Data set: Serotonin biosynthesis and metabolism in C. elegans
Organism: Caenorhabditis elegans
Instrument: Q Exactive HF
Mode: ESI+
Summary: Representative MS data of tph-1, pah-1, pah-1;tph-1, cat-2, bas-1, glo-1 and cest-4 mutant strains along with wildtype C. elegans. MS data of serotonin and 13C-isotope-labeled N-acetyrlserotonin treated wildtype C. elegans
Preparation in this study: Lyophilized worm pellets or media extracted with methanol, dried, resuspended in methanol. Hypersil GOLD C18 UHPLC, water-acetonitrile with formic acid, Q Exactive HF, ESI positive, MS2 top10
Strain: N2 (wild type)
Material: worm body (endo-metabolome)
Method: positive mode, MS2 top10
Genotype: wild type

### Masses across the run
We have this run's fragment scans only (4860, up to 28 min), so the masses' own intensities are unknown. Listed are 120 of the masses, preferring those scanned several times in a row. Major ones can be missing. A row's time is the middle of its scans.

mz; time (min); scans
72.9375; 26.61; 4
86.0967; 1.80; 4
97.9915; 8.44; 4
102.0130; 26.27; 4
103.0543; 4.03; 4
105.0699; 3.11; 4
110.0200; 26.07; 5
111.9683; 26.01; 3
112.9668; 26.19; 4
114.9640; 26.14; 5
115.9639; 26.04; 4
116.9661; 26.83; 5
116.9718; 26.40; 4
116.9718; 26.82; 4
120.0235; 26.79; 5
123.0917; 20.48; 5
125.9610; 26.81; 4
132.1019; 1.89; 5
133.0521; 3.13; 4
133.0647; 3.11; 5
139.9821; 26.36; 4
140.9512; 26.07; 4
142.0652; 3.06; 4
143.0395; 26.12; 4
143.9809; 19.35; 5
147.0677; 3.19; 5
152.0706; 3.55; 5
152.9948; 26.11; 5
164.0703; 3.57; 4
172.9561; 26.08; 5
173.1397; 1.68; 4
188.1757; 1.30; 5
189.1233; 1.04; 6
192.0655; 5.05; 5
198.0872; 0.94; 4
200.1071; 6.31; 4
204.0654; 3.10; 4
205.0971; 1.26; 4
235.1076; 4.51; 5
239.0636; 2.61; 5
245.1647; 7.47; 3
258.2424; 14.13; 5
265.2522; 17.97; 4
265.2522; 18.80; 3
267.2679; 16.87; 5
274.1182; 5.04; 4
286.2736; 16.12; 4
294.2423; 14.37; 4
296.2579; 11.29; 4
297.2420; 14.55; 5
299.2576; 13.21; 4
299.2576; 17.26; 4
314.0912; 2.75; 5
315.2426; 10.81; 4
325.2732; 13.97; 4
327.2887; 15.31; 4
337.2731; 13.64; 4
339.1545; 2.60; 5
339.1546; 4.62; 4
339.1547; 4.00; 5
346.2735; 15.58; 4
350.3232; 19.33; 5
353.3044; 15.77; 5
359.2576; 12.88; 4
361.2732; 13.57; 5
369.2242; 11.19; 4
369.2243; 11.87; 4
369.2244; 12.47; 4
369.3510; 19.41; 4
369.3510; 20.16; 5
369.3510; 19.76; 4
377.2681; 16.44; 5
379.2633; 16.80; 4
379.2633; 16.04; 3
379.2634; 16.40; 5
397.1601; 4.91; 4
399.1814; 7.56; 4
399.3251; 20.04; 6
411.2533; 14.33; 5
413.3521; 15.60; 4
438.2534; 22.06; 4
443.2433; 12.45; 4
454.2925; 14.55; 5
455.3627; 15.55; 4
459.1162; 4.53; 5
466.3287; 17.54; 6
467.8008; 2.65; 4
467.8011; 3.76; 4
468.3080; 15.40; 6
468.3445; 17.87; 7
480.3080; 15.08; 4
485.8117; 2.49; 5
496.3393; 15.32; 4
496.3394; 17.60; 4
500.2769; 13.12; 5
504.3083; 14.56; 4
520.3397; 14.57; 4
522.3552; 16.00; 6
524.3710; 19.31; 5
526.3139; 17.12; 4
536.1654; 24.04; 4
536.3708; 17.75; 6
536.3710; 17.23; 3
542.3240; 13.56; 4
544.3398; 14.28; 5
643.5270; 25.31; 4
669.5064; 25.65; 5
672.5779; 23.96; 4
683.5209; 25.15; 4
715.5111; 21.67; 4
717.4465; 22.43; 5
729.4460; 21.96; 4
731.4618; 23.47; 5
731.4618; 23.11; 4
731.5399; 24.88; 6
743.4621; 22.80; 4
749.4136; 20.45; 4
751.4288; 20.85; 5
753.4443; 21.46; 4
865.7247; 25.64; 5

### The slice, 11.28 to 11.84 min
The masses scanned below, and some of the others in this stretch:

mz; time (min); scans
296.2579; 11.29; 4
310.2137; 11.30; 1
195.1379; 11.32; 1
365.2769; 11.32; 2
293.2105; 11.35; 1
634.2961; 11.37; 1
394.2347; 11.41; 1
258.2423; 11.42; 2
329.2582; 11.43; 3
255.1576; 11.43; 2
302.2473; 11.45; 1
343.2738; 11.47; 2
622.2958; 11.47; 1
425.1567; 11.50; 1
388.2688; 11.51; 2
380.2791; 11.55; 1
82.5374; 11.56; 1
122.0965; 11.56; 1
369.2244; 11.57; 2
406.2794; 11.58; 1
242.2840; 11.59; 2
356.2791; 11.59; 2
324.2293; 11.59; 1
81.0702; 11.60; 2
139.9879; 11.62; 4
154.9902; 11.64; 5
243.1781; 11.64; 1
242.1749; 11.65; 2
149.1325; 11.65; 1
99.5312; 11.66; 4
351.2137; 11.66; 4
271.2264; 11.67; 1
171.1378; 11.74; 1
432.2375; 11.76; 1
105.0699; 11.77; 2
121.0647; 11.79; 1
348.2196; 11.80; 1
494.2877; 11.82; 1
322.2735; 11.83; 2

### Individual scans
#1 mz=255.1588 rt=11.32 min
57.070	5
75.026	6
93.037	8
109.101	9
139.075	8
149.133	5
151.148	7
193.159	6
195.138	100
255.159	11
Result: The ion is C14H23O4+.
Annotated peaks: 57.070 = C4H9+; 109.101 = C8H13+; 139.075 = C8H11O2+; 149.133 = C11H17+; 151.148 = C11H19+; 193.159 = C13H21O+; 195.138 = C12H19O2+; 255.159 = precursor

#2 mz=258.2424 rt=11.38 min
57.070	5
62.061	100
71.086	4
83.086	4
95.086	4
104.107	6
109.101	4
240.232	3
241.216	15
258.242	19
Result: Fragments are those of a N-acylethanolamine. Mass fits NAE 13:0, C15H31NO2, as [M+H]+.
Annotated peaks: 57.070 = C4H9+; 62.061 = C2H8NO+; 95.086 = C7H11+; 241.216 = C15H29O2+; 258.242 = precursor

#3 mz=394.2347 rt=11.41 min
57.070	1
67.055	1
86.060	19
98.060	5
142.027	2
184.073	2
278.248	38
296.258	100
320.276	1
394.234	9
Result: Best ion formula, uncertain: C18H37NO6P+.
Annotated peaks: 86.060 = C4H8NO+; 98.060 = C5H8NO+; 296.258 = C18H34NO2+; 394.234 = precursor

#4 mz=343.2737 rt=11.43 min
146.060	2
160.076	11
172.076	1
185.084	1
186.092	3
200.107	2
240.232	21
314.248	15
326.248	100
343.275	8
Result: Ion C22H35N2O+, likely [M+H]+ of C22H34N2O; structure open.
Annotated peaks: 160.076 = C10H10NO+; 240.232 = C15H30NO+; 314.248 = C21H32NO+; 326.248 = C22H32NO+; 343.275 = precursor
Ranked candidates for C22H34N2O [M+H]+: CCCCCCCCC=CCNCCc1c[nH]c2ccc(OC)cc12 (8%); CCCCCCCCCC=CCNCCc1c[nH]c2ccc(O)cc12 (in silico) (6%); CCCCCCCCCCCC1NCCc2c1[nH]c1ccc(O)cc21 (in silico) (6%); none of these (80%)

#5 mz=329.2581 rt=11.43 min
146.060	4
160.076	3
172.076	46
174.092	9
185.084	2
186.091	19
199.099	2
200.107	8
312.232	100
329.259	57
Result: Ion C21H33N2O+, likely [M+H]+ of C21H32N2O; structure open.
Annotated peaks: 172.076 = C11H10NO+; 174.092 = C11H12NO+; 186.091 = C12H12NO+; 200.107 = C13H14NO+; 312.232 = C21H30NO+; 329.259 = precursor
Ranked candidates for C21H32N2O [M+H]+: CCCCCCCCC=CCNCCc1c[nH]c2ccc(O)cc12 (11%); CCCCCCCCCCC1NCCc2c1[nH]c1ccc(O)cc21 (in silico) (7%); none of these (82%)

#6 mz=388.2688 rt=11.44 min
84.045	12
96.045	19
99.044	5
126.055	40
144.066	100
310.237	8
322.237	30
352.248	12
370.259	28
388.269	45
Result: The ion is C20H38NO6+.
Annotated peaks: 84.045 = C4H6NO+; 96.045 = C5H6NO+; 99.044 = C5H7O2+; 126.055 = C6H8NO2+; 144.066 = C6H10NO3+; 310.237 = C18H32NO3+; 322.237 = C19H32NO3+; 352.248 = C20H34NO4+; 370.259 = C20H36NO5+; 388.269 = precursor

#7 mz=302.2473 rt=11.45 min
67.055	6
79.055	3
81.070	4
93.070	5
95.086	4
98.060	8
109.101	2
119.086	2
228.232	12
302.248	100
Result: The ion is C20H32NO+.
Annotated peaks: 67.055 = C5H7+; 79.055 = C6H7+; 81.070 = C6H9+; 93.070 = C7H9+; 95.086 = C7H11+; 98.060 = C5H8NO+; 109.101 = C8H13+; 119.086 = C9H11+; 302.248 = precursor

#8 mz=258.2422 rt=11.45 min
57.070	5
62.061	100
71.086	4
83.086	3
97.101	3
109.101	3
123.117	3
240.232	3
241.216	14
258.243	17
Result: Level 3: NAE 13:0 | C15H31NO2 | [M+H]+. Branching and the place of the chain on the backbone are not determined.
Annotated peaks: 57.070 = C4H9+; 62.061 = C2H8NO+; 71.086 = C5H11+; 241.216 = C15H29O2+; 258.243 = precursor

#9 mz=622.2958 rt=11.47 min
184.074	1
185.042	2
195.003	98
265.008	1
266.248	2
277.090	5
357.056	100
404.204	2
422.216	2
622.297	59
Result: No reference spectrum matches. Tentative formulas, best first: C26H50NNaO12P+, score 0.26.

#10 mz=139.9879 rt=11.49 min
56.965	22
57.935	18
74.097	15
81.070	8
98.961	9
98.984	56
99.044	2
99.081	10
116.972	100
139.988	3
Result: Reads as inorganic or metal-containing ion.

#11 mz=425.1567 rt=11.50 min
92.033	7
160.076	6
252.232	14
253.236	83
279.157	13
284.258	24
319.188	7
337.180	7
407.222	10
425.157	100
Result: Best ion formula, uncertain: C22H26NaO7+.

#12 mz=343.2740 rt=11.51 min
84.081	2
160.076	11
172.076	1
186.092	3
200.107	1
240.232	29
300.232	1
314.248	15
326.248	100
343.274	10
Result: Ion C22H35N2O+, likely [M+H]+ of C22H34N2O; structure open.
Annotated peaks: 160.076 = C10H10NO+; 240.232 = C15H30NO+; 314.248 = C21H32NO+; 326.248 = C22H32NO+; 343.274 = precursor
Ranked candidates for C22H34N2O [M+H]+: CCCCCCCCC=CCNCCc1c[nH]c2ccc(OC)cc12 (8%); CCCCCCCCCC=CCNCCc1c[nH]c2ccc(O)cc12 (in silico) (6%); CCCCCCCCCCCC1NCCc2c1[nH]c1ccc(O)cc21 (in silico) (6%); none of these (80%)

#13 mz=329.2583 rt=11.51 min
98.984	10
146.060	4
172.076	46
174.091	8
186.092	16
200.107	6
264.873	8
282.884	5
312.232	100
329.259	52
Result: The ion is C21H33N2O+.
Annotated peaks: 172.076 = C11H10NO+; 174.091 = C11H12NO+; 186.092 = C12H12NO+; 200.107 = C13H14NO+; 312.232 = C21H30NO+; 329.259 = precursor
Ranked candidates for C21H32N2O [M+H]+: CCCCCCCCC=CCNCCc1c[nH]c2ccc(O)cc12 (11%); CCCCCCCCCCC1NCCc2c1[nH]c1ccc(O)cc21 (in silico) (7%); none of these (82%)

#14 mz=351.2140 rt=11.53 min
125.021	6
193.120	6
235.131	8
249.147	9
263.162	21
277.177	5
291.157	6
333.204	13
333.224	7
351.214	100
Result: Ion C18H32NaO5+, likely [M+Na]+ of C18H32O5; structure open.
Annotated peaks: 125.021 = C4H6NaO3+; 193.120 = C10H18NaO2+; 235.131 = C12H20NaO3+; 249.147 = C13H22NaO3+; 263.162 = C14H24NaO3+; 277.177 = C15H26NaO3+; 291.157 = C15H24NaO4+; 333.204 = C18H30NaO4+; 351.214 = precursor

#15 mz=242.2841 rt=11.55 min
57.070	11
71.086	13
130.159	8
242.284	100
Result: The ion is C16H36N+.
Annotated peaks: 57.070 = C4H9+; 71.086 = C5H11+; 130.159 = C8H20N+; 242.284 = precursor

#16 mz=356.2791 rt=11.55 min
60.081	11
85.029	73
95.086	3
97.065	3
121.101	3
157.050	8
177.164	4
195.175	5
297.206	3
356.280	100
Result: Lipid: CAR 13:1 (C20H37NO4, [M+H]+).
Annotated peaks: 60.081 = C3H10N+; 85.029 = C4H5O2+; 121.101 = C9H13+; 157.050 = C7H9O4+; 177.164 = C13H21+; 195.175 = C13H23O+; 356.280 = precursor

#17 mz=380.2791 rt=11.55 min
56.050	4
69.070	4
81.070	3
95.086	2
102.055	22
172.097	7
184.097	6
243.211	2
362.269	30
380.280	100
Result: The ion is C22H38NO4+.
Annotated peaks: 56.050 = C3H6N+; 69.070 = C5H9+; 81.070 = C6H9+; 95.086 = C7H11+; 102.055 = C4H8NO2+; 172.097 = C8H14NO3+; 184.097 = C9H14NO3+; 243.211 = C18H27+; 362.269 = C22H36NO3+; 380.280 = precursor

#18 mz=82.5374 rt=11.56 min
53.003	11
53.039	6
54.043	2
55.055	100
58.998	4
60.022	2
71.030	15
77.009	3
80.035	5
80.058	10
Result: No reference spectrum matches. No formula scored well.

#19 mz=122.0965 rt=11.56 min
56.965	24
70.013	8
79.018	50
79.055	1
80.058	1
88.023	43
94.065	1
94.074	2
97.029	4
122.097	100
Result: Best ion formula, uncertain: C8H12N+. This spectrum alone may not be enough to confirm it. Much of the strong signal is not assigned to this ion.

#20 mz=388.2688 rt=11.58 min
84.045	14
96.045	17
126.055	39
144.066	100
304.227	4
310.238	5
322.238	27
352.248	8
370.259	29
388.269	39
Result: The ion is C20H38NO6+.
Annotated peaks: 84.045 = C4H6NO+; 96.045 = C5H6NO+; 126.055 = C6H8NO2+; 144.066 = C6H10NO3+; 304.227 = C19H30NO2+; 310.238 = C18H32NO3+; 322.238 = C19H32NO3+; 352.248 = C20H34NO4+; 370.259 = C20H36NO5+; 388.269 = precursor

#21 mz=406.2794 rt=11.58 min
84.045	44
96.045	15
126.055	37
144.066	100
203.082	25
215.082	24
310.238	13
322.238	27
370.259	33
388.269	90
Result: Ion C20H40NO7+, likely [M+H]+ of C20H39NO7; structure open.
Annotated peaks: 84.045 = C4H6NO+; 96.045 = C5H6NO+; 126.055 = C6H8NO2+; 144.066 = C6H10NO3+; 310.238 = C18H32NO3+; 322.238 = C19H32NO3+; 370.259 = C20H36NO5+; 388.269 = C20H38NO6+
Ranked candidates for C20H39NO7 [M+H]+: CCCCCCCCCCCC(O)CC(=O)NC(C=O)C(O)C(O)C(O)CO (15%); CCCCCCCCCCCC(O)CC(=O)NC1C(O)OC(CO)C(O)C1O (in silico) (6%); CCCCCCCCCCCCC(O)C(=O)NC(C=O)C(O)C(O)C(O)CO (4%); none of these (75%)

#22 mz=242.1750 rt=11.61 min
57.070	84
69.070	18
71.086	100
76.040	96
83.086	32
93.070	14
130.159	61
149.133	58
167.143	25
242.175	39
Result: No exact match. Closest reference: N-Nonanoylglycine, CCCCCCCCC(=O)NCC(=O)O ([M+H]+ 216.1594), shifted by +26.0157 (+C2H2). Likely C13H23NO3, observed as [M+H]+. Suggests C2H2 more (two carbons and a double bond). The scaffold is a hypothesis.
Annotated peaks: 57.070 = C4H9+; 71.086 = C5H11+; 76.040 = C2H6NO2+; 83.086 = C6H11+; 93.070 = C7H9+; 149.133 = C11H17+; 167.143 = C11H19O+; 242.175 = precursor

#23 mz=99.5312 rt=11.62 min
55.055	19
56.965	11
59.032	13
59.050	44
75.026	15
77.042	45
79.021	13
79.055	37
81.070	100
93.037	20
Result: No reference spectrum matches. No formula scored well.

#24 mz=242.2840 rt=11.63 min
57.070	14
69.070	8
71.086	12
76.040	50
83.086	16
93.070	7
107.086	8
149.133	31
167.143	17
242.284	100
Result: Best ion formula, uncertain: C16H36N+.

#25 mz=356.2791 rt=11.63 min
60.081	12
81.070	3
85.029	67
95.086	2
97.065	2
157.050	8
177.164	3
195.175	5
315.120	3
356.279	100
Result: CAR 13:1, C20H37NO4, [M+H]+; acylcarnitine by its class-specific fragments. The chain is known only by its carbons and double bonds.
Annotated peaks: 60.081 = C3H10N+; 85.029 = C4H5O2+; 157.050 = C7H9O4+; 177.164 = C13H21+; 195.175 = C13H23O+; 356.279 = precursor

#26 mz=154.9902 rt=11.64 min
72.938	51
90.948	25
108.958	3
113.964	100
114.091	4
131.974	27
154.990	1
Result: Reads as inorganic or metal-containing ion.

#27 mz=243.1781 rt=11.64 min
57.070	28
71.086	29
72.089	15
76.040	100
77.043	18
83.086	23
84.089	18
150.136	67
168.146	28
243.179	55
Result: The ion is C13H24NO3+. Likely class: Carboxylic acids and derivatives. What was isolated is the M+1 isotope of that ion.

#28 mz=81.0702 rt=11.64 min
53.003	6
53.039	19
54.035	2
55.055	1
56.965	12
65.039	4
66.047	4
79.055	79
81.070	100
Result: The ion is C6H9+. Possibly formed in the source.

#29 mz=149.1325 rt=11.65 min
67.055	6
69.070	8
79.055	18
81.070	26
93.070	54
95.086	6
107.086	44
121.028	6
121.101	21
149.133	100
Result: The ion is C11H17+.
Annotated peaks: 67.055 = C5H7+; 69.070 = C5H9+; 79.055 = C6H7+; 81.070 = C6H9+; 93.070 = C7H9+; 95.086 = C7H11+; 107.086 = C8H11+; 121.101 = C9H13+; 149.133 = precursor

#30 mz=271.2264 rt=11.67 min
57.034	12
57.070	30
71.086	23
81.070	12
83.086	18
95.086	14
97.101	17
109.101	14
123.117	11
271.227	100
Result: A weak lead: MG 13:0, C16H32O4, [M+H-H2O]+.
Annotated peaks: 57.034 = C3H5O+; 57.070 = C4H9+; 71.086 = C5H11+; 81.070 = C6H9+; 83.086 = C6H11+; 95.086 = C7H11+; 97.101 = C7H13+; 109.101 = C8H13+; 123.117 = C9H15+; 271.227 = precursor

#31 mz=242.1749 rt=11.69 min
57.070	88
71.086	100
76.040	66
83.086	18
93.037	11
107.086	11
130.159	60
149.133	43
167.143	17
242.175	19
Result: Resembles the [M+H]+ spectrum of N-Nonanoylglycine (CCCCCCCCC(=O)NCC(=O)O, m/z 216.1594); the precursor differs by +C2H2. Ion C13H24NO3+, neutral C13H23NO3. Probably C2H2 more (two carbons and a double bond); the site is not known. Treat the relationship as a lead only.
Annotated peaks: 57.070 = C4H9+; 71.086 = C5H11+; 76.040 = C2H6NO2+; 83.086 = C6H11+; 107.086 = C8H11+; 149.133 = C11H17+; 167.143 = C11H19O+; 242.175 = precursor

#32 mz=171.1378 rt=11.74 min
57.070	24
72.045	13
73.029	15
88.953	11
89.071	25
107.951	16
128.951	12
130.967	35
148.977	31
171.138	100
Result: Best ion formula, uncertain: C10H19O2+. This spectrum alone may not be enough to confirm it.

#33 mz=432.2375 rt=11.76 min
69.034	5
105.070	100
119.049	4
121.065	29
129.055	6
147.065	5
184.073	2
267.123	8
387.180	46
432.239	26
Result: Best ion formula, uncertain: C24H34NO6+.
Annotated peaks: 69.034 = C4H5O+; 105.070 = C8H9+; 121.065 = C8H9O+; 129.055 = C6H9O3+; 147.065 = C6H11O4+; 267.123 = C14H19O5+; 387.180 = C22H27O6+; 432.239 = precursor

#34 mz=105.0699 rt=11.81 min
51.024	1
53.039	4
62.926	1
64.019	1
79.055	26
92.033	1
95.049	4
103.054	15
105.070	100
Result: The ion is C8H9+.
Annotated peaks: 53.039 = C4H5+; 79.055 = C6H7+; 105.070 = precursor

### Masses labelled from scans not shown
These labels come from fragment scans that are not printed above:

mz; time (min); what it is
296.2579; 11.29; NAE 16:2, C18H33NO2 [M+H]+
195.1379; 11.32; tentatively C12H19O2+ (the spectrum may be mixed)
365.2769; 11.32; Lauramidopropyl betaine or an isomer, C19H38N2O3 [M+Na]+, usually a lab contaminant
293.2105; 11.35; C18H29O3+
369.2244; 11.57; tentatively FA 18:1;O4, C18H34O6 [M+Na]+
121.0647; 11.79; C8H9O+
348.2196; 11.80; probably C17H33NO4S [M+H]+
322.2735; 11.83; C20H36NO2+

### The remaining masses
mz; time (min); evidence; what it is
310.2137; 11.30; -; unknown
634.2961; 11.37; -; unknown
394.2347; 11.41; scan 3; tentatively C18H37NO6P+
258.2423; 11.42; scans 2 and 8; NAE 13:0, C15H31NO2 [M+H]+
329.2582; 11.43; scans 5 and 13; probably C21H32N2O [M+H]+
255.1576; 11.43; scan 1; C14H23O4+
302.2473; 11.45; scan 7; C20H32NO+
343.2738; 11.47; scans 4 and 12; probably C22H34N2O [M+H]+
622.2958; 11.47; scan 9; unknown
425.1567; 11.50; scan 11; tentatively C22H26NaO7+
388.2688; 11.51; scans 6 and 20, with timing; probably [M+H-H2O]+ of the molecule that gives 406.2794 (C20H39NO7)
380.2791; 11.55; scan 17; C22H38NO4+
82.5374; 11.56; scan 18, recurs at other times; unknown (perhaps background, or a peak's tail)
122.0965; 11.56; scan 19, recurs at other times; tentatively C8H12N+ (the spectrum may be mixed) (perhaps background, or a peak's tail)
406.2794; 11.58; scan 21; probably C20H39NO7 [M+H]+
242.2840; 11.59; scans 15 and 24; C16H36N+
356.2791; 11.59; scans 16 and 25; CAR 13:1, C20H37NO4 [M+H]+
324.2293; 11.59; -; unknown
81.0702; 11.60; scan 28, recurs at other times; probably C6H9+ (perhaps background, or a peak's tail)
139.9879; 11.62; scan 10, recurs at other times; probably an inorganic or metal-containing ion (perhaps background, or a peak's tail)
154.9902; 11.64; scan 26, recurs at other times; probably an inorganic or metal-containing ion (perhaps background, or a peak's tail)
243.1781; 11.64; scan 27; perhaps an isotope peak of C13H24NO3+
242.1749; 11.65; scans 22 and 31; probably C13H23NO3 [M+H]+
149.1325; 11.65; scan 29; C11H17+
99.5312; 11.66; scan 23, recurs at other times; unknown (perhaps background, or a peak's tail)
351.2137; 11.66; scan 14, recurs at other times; probably C18H32O5 [M+Na]+ (perhaps background, or a peak's tail)
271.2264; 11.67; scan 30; tentatively MG 13:0, C16H32O4 [M+H-H2O]+, often an added standard
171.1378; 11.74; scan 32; tentatively C10H19O2+
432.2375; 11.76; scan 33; tentatively C24H34NO6+
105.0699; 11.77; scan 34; C8H9+
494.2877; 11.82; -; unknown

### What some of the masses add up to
- At 11.58 min, 2 masses probably come from one molecule, C20H39NO7: 406.2794 [M+H]+ and 388.2688 [M+H-H2O]+.